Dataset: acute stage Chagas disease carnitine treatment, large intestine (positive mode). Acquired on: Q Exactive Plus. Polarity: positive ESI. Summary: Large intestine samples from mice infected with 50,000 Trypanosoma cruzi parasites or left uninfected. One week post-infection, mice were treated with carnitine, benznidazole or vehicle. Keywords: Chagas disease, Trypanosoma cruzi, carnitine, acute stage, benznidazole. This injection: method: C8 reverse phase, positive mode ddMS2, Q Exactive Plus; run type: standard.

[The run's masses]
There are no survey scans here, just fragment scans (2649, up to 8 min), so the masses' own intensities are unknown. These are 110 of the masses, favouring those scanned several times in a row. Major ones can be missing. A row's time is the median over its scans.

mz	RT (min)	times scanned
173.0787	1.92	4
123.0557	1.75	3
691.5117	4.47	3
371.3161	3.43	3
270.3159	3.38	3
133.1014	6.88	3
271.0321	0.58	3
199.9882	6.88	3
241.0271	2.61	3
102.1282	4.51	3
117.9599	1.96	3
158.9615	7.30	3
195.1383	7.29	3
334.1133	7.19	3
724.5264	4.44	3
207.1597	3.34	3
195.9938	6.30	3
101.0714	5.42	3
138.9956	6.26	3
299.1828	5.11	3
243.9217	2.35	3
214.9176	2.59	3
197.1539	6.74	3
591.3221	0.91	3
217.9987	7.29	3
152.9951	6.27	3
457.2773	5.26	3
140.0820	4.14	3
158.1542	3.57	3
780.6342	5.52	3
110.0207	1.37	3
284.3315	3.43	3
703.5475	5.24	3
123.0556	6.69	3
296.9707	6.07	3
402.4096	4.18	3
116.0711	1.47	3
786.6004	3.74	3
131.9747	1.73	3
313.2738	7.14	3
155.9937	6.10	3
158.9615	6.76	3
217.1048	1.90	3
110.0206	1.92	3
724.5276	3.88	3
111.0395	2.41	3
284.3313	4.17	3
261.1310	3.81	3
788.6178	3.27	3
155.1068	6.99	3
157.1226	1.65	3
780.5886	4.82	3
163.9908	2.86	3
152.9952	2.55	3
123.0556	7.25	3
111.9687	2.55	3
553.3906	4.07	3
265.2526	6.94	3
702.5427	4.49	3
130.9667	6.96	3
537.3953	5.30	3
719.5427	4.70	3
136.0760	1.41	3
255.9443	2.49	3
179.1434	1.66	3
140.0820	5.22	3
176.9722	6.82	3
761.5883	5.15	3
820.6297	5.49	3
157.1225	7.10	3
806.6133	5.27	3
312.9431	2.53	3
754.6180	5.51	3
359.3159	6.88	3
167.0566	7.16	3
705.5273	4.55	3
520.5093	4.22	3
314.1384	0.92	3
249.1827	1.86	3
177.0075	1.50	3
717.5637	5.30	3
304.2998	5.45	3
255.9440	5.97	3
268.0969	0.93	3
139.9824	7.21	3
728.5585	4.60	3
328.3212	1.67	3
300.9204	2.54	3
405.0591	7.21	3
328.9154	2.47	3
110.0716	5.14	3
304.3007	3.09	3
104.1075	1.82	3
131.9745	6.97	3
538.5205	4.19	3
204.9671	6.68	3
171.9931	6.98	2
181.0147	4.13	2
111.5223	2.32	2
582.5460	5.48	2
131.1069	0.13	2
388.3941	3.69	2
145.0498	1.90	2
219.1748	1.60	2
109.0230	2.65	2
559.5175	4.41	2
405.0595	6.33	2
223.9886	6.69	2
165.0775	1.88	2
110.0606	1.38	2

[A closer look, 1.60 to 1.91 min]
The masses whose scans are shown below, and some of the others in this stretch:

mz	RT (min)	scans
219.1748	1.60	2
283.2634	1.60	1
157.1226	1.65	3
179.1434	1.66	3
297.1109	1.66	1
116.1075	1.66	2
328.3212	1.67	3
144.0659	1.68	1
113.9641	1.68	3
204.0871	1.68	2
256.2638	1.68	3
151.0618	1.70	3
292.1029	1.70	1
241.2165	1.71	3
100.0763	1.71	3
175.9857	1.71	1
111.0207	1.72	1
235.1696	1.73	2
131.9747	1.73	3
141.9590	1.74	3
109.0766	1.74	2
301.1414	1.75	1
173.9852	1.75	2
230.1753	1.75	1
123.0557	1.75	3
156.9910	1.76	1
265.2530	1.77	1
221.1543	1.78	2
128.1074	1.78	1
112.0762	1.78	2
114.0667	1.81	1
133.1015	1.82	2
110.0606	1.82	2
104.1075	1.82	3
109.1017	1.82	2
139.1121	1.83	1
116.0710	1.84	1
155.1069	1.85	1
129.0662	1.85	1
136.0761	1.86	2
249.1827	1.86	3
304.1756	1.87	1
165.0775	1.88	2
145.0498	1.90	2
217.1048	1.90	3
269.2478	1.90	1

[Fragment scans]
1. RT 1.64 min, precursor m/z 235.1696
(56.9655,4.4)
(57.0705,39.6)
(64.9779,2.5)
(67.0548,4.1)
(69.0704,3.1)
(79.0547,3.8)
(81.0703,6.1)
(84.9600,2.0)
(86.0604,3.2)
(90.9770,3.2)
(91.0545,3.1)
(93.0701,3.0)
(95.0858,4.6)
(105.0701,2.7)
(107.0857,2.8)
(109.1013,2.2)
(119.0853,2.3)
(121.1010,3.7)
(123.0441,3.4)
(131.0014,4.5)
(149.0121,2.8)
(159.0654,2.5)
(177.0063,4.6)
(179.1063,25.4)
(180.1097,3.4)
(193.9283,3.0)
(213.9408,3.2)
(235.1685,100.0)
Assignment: Tentatively 3,5-Ditert-butyl-4-hydroxybenzaldehyde, CC(C)(C)c1cc(C=O)cc(C(C)(C)C)c1O or a related isomer (C15H22O2, [M+H]+). Estimated probability 0.51.
Annotated peaks:
- m/z 57.0705 C4H9+ (loss of C11H14O2)
- m/z 67.0548 C5H7+ (loss of C10H16O2)
- m/z 69.0704 C5H9+ (loss of C10H14O2)
- m/z 79.0547 C6H7+ (loss of C9H16O2)
- m/z 81.0703 C6H9+ (loss of C9H14O2)
- m/z 91.0545 C7H7+ (loss of C8H16O2)
- m/z 93.0701 C7H9+ (loss of C8H14O2)
- m/z 95.0858 C7H11+ (loss of C8H12O2)
- m/z 105.0701 C8H9+ (loss of C7H14O2)
- m/z 107.0857 C8H11+ (loss of C7H12O2)
- m/z 109.1013 C8H13+ (loss of C7H10O2)
- m/z 119.0853 C9H11+ (loss of C6H12O2)
- m/z 121.1010 C9H13+ (loss of C6H10O2)
- m/z 123.0441 C7H7O2+ (loss of C8H16)
- m/z 179.1063 C11H15O2+ (loss of C4H8)
- m/z 235.1685 C15H23O2+ precursor
Structure candidates for C15H22O2 [M+H]+, most likely first:
- 3,5-Ditert-butyl-4-hydroxybenzaldehyde, CC(C)(C)c1cc(C=O)cc(C(C)(C)C)c1O, p=0.29
- 3,5-Di-tert-butylsalicylaldehyde, CC(C)(C)c1cc(C=O)c(O)c(C(C)(C)C)c1, p=0.12
- none of these, p=0.59

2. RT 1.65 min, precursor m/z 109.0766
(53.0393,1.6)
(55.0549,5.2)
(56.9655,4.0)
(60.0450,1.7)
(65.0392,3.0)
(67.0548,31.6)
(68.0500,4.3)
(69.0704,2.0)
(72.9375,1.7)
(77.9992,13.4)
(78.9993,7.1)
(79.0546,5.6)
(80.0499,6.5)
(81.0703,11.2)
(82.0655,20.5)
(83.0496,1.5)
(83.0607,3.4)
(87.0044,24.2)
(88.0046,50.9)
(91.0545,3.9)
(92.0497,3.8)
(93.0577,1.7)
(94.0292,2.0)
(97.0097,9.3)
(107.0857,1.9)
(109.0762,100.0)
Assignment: Likely formula C6H8N2 ([M+H]+, ion C6H9N2+).

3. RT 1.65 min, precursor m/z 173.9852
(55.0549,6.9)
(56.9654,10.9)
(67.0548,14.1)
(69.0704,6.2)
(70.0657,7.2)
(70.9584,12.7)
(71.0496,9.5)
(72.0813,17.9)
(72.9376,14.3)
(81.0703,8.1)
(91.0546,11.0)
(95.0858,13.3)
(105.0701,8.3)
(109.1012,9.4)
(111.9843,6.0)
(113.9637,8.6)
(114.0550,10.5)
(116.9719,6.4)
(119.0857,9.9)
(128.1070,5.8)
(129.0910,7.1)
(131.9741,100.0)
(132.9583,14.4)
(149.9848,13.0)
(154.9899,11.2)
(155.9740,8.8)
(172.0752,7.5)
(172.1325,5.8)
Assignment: Reads as iron adduct ion (FeC4H8NO3+). Estimated probability 0.97.

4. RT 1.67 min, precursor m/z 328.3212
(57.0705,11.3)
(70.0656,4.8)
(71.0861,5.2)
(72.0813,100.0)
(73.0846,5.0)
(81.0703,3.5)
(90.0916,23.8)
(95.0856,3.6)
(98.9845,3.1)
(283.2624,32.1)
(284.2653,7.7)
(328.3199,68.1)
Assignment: Likely formula C20H41NO2 ([M+H]+, ion C20H42NO2+). Estimated probability 0.96. Class: Fatty Acyls.
Annotated peaks:
- m/z 57.0705 C4H9+
- m/z 70.0656 C4H8N+
- m/z 71.0861 C5H11+
- m/z 72.0813 C4H10N+
- m/z 90.0916 C4H12NO+
- m/z 283.2624 C18H35O2+ (loss of C2H7N)
- m/z 328.3199 C20H42NO2+ precursor
Structure candidates for C20H41NO2 [M+H]+, most likely first:
- 2-(dimethylamino)ethyl hexadecanoate, CCCCCCCCCCCCCCCC(=O)OCCN(C)C, p=0.16
- 1-(dimethylamino)ethyl hexadecanoate, CCCCCCCCCCCCCCCC(=O)OC(C)N(C)C, p=0.09
- none of these, p=0.75

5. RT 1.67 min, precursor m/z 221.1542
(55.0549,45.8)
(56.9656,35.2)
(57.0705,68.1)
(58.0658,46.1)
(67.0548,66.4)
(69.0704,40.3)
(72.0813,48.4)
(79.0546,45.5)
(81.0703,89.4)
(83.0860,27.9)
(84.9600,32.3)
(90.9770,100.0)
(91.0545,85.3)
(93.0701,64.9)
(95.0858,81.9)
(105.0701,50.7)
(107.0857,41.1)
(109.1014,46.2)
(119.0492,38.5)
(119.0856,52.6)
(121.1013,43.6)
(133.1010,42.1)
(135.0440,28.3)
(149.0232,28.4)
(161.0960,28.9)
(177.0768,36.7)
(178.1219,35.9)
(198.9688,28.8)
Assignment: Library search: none. No formula scored well. Small ions: 133.1010 C10H13+, 121.1013 C9H13+, 119.0856 C9H11+, 109.1014 C8H13+, 107.0857 C8H11+, 105.0701 C8H9+, 95.0858 C7H11+, 93.0701 C7H9+, 91.0545 C7H7+, 83.0860 C6H11+, 81.0703 C6H9+, 79.0546 C6H7+, 72.0813 C4H10N+, 69.0704 C5H9+, 67.0548 C5H7+, 58.0658 C3H8N+, 57.0705 C4H9+, 55.0549 C4H7+. Often a marker: 91.0545 (benzyl or tropylium); isomers are possible.

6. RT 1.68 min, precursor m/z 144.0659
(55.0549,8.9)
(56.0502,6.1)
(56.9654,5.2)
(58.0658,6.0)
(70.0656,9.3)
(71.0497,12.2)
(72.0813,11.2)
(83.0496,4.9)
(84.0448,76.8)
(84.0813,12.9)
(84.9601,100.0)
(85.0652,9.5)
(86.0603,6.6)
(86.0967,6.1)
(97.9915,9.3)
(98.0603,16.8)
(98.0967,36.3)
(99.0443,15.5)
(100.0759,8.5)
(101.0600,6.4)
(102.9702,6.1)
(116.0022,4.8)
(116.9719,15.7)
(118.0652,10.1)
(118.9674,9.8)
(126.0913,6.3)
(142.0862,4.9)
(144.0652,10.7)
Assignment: The ion is C6H10NO3+.

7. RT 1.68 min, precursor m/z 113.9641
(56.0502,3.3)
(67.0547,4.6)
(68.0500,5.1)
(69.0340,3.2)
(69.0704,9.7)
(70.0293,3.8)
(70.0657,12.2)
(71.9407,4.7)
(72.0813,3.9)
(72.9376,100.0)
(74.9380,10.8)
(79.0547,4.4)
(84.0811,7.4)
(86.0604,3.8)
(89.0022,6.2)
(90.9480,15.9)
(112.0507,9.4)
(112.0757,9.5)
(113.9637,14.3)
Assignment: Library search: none. No formula scored well.

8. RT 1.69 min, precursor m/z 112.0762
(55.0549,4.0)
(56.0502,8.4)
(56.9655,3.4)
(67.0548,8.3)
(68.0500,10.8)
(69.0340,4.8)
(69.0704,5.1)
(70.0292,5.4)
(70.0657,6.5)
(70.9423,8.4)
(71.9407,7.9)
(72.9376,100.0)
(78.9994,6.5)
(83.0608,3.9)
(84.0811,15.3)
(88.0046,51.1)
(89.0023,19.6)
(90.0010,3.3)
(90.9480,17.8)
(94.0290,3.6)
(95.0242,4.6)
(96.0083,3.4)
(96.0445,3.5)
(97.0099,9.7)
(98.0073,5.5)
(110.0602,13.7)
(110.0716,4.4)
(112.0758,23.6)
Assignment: Tentative composition C6H10NO+. Another ion of the same compound would help confirm this. Some main peaks are unassigned, so the spectrum may be mixed.

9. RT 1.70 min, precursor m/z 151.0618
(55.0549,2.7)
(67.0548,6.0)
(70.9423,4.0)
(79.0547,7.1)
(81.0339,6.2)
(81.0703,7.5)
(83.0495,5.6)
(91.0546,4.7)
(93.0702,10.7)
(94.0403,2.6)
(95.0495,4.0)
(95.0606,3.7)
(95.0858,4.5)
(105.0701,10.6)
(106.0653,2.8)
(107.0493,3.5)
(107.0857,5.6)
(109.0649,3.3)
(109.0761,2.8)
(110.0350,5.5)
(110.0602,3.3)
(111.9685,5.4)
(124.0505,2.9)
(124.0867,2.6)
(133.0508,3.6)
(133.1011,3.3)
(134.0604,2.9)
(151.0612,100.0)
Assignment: Tentative composition C6H7N4O+.

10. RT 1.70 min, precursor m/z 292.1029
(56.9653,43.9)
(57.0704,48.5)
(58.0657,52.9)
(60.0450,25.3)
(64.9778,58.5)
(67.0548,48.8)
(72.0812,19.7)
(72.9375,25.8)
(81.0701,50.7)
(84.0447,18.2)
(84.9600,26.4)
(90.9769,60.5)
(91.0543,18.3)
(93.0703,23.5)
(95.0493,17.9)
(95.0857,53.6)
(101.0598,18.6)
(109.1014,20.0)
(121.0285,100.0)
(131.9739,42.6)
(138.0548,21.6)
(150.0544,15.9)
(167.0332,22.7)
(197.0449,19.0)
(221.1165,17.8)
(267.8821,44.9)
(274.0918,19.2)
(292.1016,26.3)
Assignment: Tentative composition C11H18NO8+. Estimated probability 0.86.
Annotated peaks:
- m/z 57.0704 C4H9+
- m/z 58.0657 C3H8N+
- m/z 60.0450 C2H6NO+
- m/z 67.0548 C5H7+
- m/z 72.0812 C4H10N+
- m/z 81.0701 C6H9+
- m/z 84.0447 C4H6NO+
- m/z 91.0543 C7H7+
- m/z 93.0703 C7H9+ (loss of C4H9NO8)
- m/z 95.0493 C6H7O+ (loss of C5H11NO7)
- m/z 95.0857 C7H11+ (loss of C4H7NO8)
- m/z 101.0598 C5H9O2+ (loss of C6H9NO6)
- m/z 109.1014 C8H13+ (loss of C3H5NO8)
- m/z 121.0285 C7H5O2+
- m/z 138.0548 C7H8NO2+ (loss of C4H10O6)
- m/z 150.0544 C8H8NO2+
- m/z 167.0332 C8H7O4+
- m/z 197.0449 C9H9O5+
- m/z 274.0918 C11H16NO7+ (loss of H2O)
- m/z 292.1016 C11H18NO8+ precursor

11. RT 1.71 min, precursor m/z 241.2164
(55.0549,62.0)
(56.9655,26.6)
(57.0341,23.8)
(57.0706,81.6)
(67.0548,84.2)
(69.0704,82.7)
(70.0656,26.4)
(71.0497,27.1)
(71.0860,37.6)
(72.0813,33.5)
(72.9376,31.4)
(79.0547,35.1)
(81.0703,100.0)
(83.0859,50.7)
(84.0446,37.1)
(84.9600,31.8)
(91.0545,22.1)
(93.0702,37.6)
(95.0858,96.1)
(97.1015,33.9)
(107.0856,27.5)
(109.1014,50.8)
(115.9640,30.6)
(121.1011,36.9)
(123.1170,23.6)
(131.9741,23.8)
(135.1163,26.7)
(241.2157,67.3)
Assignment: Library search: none. No formula scored well. Small ions: 123.1170 C9H15+, 109.1014 C8H13+, 97.1015 C7H13+, 95.0858 C7H11+, 83.0859 C6H11+, 81.0703 C6H9+, 71.0860 C5H11+, 71.0497 C4H7O+, 69.0704 C5H9+, 67.0548 C5H7+, 57.0706 C4H9+, 57.0341 C3H5O+, 55.0549 C4H7+.

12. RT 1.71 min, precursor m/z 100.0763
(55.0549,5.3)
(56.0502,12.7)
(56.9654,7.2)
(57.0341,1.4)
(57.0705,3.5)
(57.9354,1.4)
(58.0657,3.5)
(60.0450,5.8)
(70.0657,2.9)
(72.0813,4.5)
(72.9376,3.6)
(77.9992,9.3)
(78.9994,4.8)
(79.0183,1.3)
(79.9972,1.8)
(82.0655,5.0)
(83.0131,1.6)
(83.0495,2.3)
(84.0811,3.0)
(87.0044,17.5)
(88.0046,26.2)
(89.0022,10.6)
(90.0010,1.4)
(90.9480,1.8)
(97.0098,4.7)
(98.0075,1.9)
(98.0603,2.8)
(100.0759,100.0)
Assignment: Likely formula C5H9NO ([M+H]+, ion C5H10NO+).

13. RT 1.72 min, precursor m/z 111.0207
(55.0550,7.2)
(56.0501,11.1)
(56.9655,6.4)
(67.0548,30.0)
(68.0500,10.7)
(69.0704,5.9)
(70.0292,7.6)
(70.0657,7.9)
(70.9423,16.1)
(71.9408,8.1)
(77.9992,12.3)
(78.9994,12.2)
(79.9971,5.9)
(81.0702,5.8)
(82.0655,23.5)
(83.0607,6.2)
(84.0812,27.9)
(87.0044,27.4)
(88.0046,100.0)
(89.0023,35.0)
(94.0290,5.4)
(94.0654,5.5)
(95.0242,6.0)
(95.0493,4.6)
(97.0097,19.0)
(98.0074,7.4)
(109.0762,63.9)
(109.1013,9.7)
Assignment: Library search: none. No formula scored well. Small ions: 95.0242 C4H3N2O+.

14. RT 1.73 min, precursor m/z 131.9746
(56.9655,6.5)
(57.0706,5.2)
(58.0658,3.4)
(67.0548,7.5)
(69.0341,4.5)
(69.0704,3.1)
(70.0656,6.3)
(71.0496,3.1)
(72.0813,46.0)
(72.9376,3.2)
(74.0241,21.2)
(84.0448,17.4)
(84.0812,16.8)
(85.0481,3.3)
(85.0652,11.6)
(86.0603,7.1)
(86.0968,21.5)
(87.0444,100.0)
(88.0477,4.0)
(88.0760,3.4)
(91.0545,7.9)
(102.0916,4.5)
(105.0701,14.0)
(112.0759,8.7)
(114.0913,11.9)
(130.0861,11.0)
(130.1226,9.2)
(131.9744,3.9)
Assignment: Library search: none. No formula scored well.

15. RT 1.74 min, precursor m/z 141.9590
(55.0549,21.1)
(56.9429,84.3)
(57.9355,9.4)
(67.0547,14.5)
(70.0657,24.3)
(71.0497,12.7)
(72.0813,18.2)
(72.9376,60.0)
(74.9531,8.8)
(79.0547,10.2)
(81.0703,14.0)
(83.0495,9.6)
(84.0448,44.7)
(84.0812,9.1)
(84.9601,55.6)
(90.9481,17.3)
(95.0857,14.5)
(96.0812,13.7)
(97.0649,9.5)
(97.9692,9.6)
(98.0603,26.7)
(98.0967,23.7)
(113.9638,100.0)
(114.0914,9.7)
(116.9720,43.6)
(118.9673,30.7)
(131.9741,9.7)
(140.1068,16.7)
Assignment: Reads as iron adduct ion (FeC3H4NO2+). A better scan would help confirm this. Estimated probability 0.95.

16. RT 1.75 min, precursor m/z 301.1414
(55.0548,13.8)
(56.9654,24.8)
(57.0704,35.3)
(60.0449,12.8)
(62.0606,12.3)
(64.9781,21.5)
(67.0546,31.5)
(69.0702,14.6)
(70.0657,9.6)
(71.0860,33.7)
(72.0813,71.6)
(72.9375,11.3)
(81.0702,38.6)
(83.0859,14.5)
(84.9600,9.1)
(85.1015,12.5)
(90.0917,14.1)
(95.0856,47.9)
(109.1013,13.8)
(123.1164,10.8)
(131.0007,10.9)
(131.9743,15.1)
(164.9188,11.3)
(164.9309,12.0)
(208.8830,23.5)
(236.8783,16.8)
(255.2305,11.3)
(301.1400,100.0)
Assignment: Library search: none. No formula scored well. Small ions: 123.1164 C9H15+, 109.1013 C8H13+, 95.0856 C7H11+, 90.0917 C4H12NO+, 85.1015 C6H13+, 83.0859 C6H11+, 81.0702 C6H9+, 72.0813 C4H10N+, 71.0860 C5H11+, 70.0657 C4H8N+, 69.0702 C5H9+, 67.0546 C5H7+, 62.0606 C2H8NO+, 60.0449 C2H6NO+, 57.0704 C4H9+, 55.0548 C4H7+.

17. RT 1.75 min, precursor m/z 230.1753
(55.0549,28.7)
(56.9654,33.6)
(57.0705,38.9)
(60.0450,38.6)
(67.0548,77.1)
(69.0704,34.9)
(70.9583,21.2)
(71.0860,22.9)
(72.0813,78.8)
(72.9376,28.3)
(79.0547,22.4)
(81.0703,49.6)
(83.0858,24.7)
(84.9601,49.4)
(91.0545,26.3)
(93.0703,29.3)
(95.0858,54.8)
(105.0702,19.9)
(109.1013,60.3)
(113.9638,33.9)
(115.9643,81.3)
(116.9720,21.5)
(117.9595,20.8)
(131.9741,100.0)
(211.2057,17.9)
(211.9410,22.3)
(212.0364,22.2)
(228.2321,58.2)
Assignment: Tentative composition C12H24NO3+. Estimated probability 0.83.
Annotated peaks:
- m/z 55.0549 C4H7+ (loss of C8H17NO3)
- m/z 57.0705 C4H9+ (loss of C8H15NO3)
- m/z 67.0548 C5H7+ (loss of C7H17NO3)
- m/z 69.0704 C5H9+ (loss of C7H15NO3)
- m/z 71.0860 C5H11+ (loss of C7H13NO3)
- m/z 79.0547 C6H7+
- m/z 81.0703 C6H9+ (loss of C6H15NO3)
- m/z 83.0858 C6H11+ (loss of C6H13NO3)
- m/z 91.0545 C7H7+
- m/z 93.0703 C7H9+
- m/z 95.0858 C7H11+ (loss of C5H13NO3)
- m/z 105.0702 C8H9+
- m/z 109.1013 C8H13+ (loss of C4H11NO3)

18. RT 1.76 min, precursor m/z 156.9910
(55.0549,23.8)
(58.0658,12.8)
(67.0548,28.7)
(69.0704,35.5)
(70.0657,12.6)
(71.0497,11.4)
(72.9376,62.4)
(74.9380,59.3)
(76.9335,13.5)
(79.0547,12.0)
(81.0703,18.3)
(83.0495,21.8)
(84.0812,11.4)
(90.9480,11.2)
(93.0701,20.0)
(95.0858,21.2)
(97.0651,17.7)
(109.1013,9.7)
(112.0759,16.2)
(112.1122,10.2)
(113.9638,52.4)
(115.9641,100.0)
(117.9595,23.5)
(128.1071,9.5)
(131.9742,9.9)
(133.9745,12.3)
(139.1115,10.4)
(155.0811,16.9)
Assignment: Likely inorganic or metal-containing ion. A better scan would help confirm this. Estimated probability 0.78.

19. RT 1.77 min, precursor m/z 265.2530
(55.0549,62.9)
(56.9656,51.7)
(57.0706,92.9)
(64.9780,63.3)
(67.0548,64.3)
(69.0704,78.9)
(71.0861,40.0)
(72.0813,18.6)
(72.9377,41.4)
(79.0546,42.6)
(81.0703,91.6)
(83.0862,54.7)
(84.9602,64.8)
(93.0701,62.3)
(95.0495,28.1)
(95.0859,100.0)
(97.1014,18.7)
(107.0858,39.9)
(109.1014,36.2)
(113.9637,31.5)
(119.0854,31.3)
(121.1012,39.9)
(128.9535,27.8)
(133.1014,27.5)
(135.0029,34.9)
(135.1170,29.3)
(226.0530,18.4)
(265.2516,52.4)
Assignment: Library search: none. No formula scored well. Small ions: 135.1170 C10H15+, 121.1012 C9H13+, 109.1014 C8H13+, 107.0858 C8H11+, 97.1014 C7H13+, 95.0859 C7H11+, 95.0495 C6H7O+, 93.0701 C7H9+, 83.0862 C6H11+, 81.0703 C6H9+, 79.0546 C6H7+, 71.0861 C5H11+, 69.0704 C5H9+, 67.0548 C5H7+, 57.0706 C4H9+, 55.0549 C4H7+.

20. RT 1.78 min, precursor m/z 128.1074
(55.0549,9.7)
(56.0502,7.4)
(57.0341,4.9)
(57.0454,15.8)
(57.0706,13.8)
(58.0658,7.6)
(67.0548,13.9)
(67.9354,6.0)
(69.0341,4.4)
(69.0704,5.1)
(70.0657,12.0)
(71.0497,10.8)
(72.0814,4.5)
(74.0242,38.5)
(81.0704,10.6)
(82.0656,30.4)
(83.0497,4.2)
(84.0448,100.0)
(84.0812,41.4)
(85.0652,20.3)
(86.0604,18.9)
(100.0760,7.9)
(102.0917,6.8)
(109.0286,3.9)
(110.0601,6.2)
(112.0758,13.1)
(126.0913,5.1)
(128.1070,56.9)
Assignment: The ion is C7H14NO+. May be an in-source fragment. Estimated probability 0.98.
Annotated peaks:
- m/z 55.0549 C4H7+ (loss of C3H7NO)
- m/z 56.0502 C3H6N+ (loss of C4H8O)
- m/z 57.0341 C3H5O+ (loss of C4H9N)
- m/z 57.0706 C4H9+ (loss of C3H5NO)
- m/z 58.0658 C3H8N+ (loss of C4H6O)
- m/z 67.0548 C5H7+ (loss of C2H7NO)
- m/z 69.0341 C4H5O+ (loss of C3H9N)
- m/z 69.0704 C5H9+ (loss of C2H5NO)
- m/z 70.0657 C4H8N+ (loss of C3H6O)
- m/z 71.0497 C4H7O+ (loss of C3H7N)
- m/z 72.0814 C4H10N+ (loss of C3H4O)
- m/z 81.0704 C6H9+ (loss of CH5NO)
- m/z 82.0656 C5H8N+ (loss of C2H6O)
- m/z 83.0497 C5H7O+ (loss of C2H7N)
- m/z 84.0448 C4H6NO+ (loss of C3H8)
- m/z 84.0812 C5H10N+ (loss of C2H4O)
- m/z 85.0652 C5H9O+ (loss of C2H5N)
- m/z 86.0604 C4H8NO+ (loss of C3H6)
- m/z 100.0760 C5H10NO+ (loss of C2H4)
- m/z 102.0917 C5H12NO+ (loss of C2H2)
- m/z 112.0758 C6H10NO+ (loss of CH4)
- m/z 128.1070 C7H14NO+ precursor

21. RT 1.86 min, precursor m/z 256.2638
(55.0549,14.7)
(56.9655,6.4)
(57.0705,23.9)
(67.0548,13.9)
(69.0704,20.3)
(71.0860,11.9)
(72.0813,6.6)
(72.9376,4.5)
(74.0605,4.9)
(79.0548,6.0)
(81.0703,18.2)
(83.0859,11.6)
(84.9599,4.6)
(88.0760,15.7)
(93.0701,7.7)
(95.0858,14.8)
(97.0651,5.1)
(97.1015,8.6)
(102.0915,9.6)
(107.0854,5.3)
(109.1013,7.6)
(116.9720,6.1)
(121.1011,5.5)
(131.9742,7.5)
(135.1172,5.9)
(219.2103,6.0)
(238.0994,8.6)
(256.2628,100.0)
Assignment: The ion is C16H34NO+. Estimated probability 1.00.
Annotated peaks:
- m/z 55.0549 C4H7+
- m/z 57.0705 C4H9+ (loss of C12H25NO)
- m/z 67.0548 C5H7+
- m/z 69.0704 C5H9+ (loss of C11H25NO)
- m/z 71.0860 C5H11+ (loss of C11H23NO)
- m/z 79.0548 C6H7+
- m/z 81.0703 C6H9+
- m/z 83.0859 C6H11+ (loss of C10H23NO)
- m/z 93.0701 C7H9+
- m/z 95.0858 C7H11+
- m/z 97.0651 C6H9O+
- m/z 97.1015 C7H13+ (loss of C9H21NO)
- m/z 107.0854 C8H11+
- m/z 109.1013 C8H13+
- m/z 121.1011 C9H13+
- m/z 135.1172 C10H15+
- m/z 256.2628 C16H34NO+ precursor

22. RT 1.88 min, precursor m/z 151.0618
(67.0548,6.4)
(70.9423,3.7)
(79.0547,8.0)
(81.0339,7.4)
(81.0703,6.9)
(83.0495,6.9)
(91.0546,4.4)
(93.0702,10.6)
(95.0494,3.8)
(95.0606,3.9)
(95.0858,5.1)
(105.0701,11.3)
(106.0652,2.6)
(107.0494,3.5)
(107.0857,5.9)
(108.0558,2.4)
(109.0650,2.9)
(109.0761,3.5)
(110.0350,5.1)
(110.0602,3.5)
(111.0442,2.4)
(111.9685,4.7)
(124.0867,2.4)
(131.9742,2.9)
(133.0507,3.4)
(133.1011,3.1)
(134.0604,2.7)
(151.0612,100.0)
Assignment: Tentative composition C6H7N4O+.

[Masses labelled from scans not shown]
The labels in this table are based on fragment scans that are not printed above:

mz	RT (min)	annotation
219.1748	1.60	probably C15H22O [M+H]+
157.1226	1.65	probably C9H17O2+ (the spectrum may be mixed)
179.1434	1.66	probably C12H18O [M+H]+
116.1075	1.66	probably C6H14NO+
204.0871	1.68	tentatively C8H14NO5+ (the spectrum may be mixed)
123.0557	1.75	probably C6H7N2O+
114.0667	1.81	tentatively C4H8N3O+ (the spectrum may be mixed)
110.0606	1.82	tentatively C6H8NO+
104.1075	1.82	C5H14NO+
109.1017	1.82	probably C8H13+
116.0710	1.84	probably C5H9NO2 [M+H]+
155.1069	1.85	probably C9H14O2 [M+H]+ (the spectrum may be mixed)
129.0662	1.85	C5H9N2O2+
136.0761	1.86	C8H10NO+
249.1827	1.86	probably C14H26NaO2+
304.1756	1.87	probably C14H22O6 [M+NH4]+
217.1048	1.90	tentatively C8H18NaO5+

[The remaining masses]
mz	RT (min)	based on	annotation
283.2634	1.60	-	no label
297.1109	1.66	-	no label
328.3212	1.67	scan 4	probably C20H41NO2 [M+H]+
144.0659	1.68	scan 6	probably C6H10NO3+
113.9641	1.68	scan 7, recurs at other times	no label (perhaps background, or a peak's tail)
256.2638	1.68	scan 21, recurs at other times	C16H34NO+ (perhaps background, or a peak's tail)
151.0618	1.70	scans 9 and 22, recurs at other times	tentatively C6H7N4O+ (perhaps background, or a peak's tail)
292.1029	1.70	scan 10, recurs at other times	tentatively C11H18NO8+ (perhaps background, or a peak's tail)
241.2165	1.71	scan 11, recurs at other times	no label (perhaps background, or a peak's tail)
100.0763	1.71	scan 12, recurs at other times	probably C5H9NO [M+H]+ (perhaps background, or a peak's tail)
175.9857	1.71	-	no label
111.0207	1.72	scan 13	no label
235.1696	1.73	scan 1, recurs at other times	tentatively 3,5-Ditert-butyl-4-hydroxybenzaldehyde or an isomer, C15H22O2 [M+H]+, usually a lab contaminant (perhaps background, or a peak's tail)
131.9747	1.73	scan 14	no label
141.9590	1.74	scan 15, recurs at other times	probably an iron adduct ion (perhaps background, or a peak's tail)
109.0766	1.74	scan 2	probably C6H8N2 [M+H]+
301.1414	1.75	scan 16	no label
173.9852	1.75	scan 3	probably an iron adduct ion
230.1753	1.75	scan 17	tentatively C12H24NO3+
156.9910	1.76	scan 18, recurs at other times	probably an inorganic or metal-containing ion (perhaps background, or a peak's tail)
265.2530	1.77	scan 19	no label
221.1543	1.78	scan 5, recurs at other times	no label (perhaps background, or a peak's tail)
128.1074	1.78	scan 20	C7H14NO+
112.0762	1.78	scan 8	tentatively C6H10NO+ (the spectrum may be mixed)
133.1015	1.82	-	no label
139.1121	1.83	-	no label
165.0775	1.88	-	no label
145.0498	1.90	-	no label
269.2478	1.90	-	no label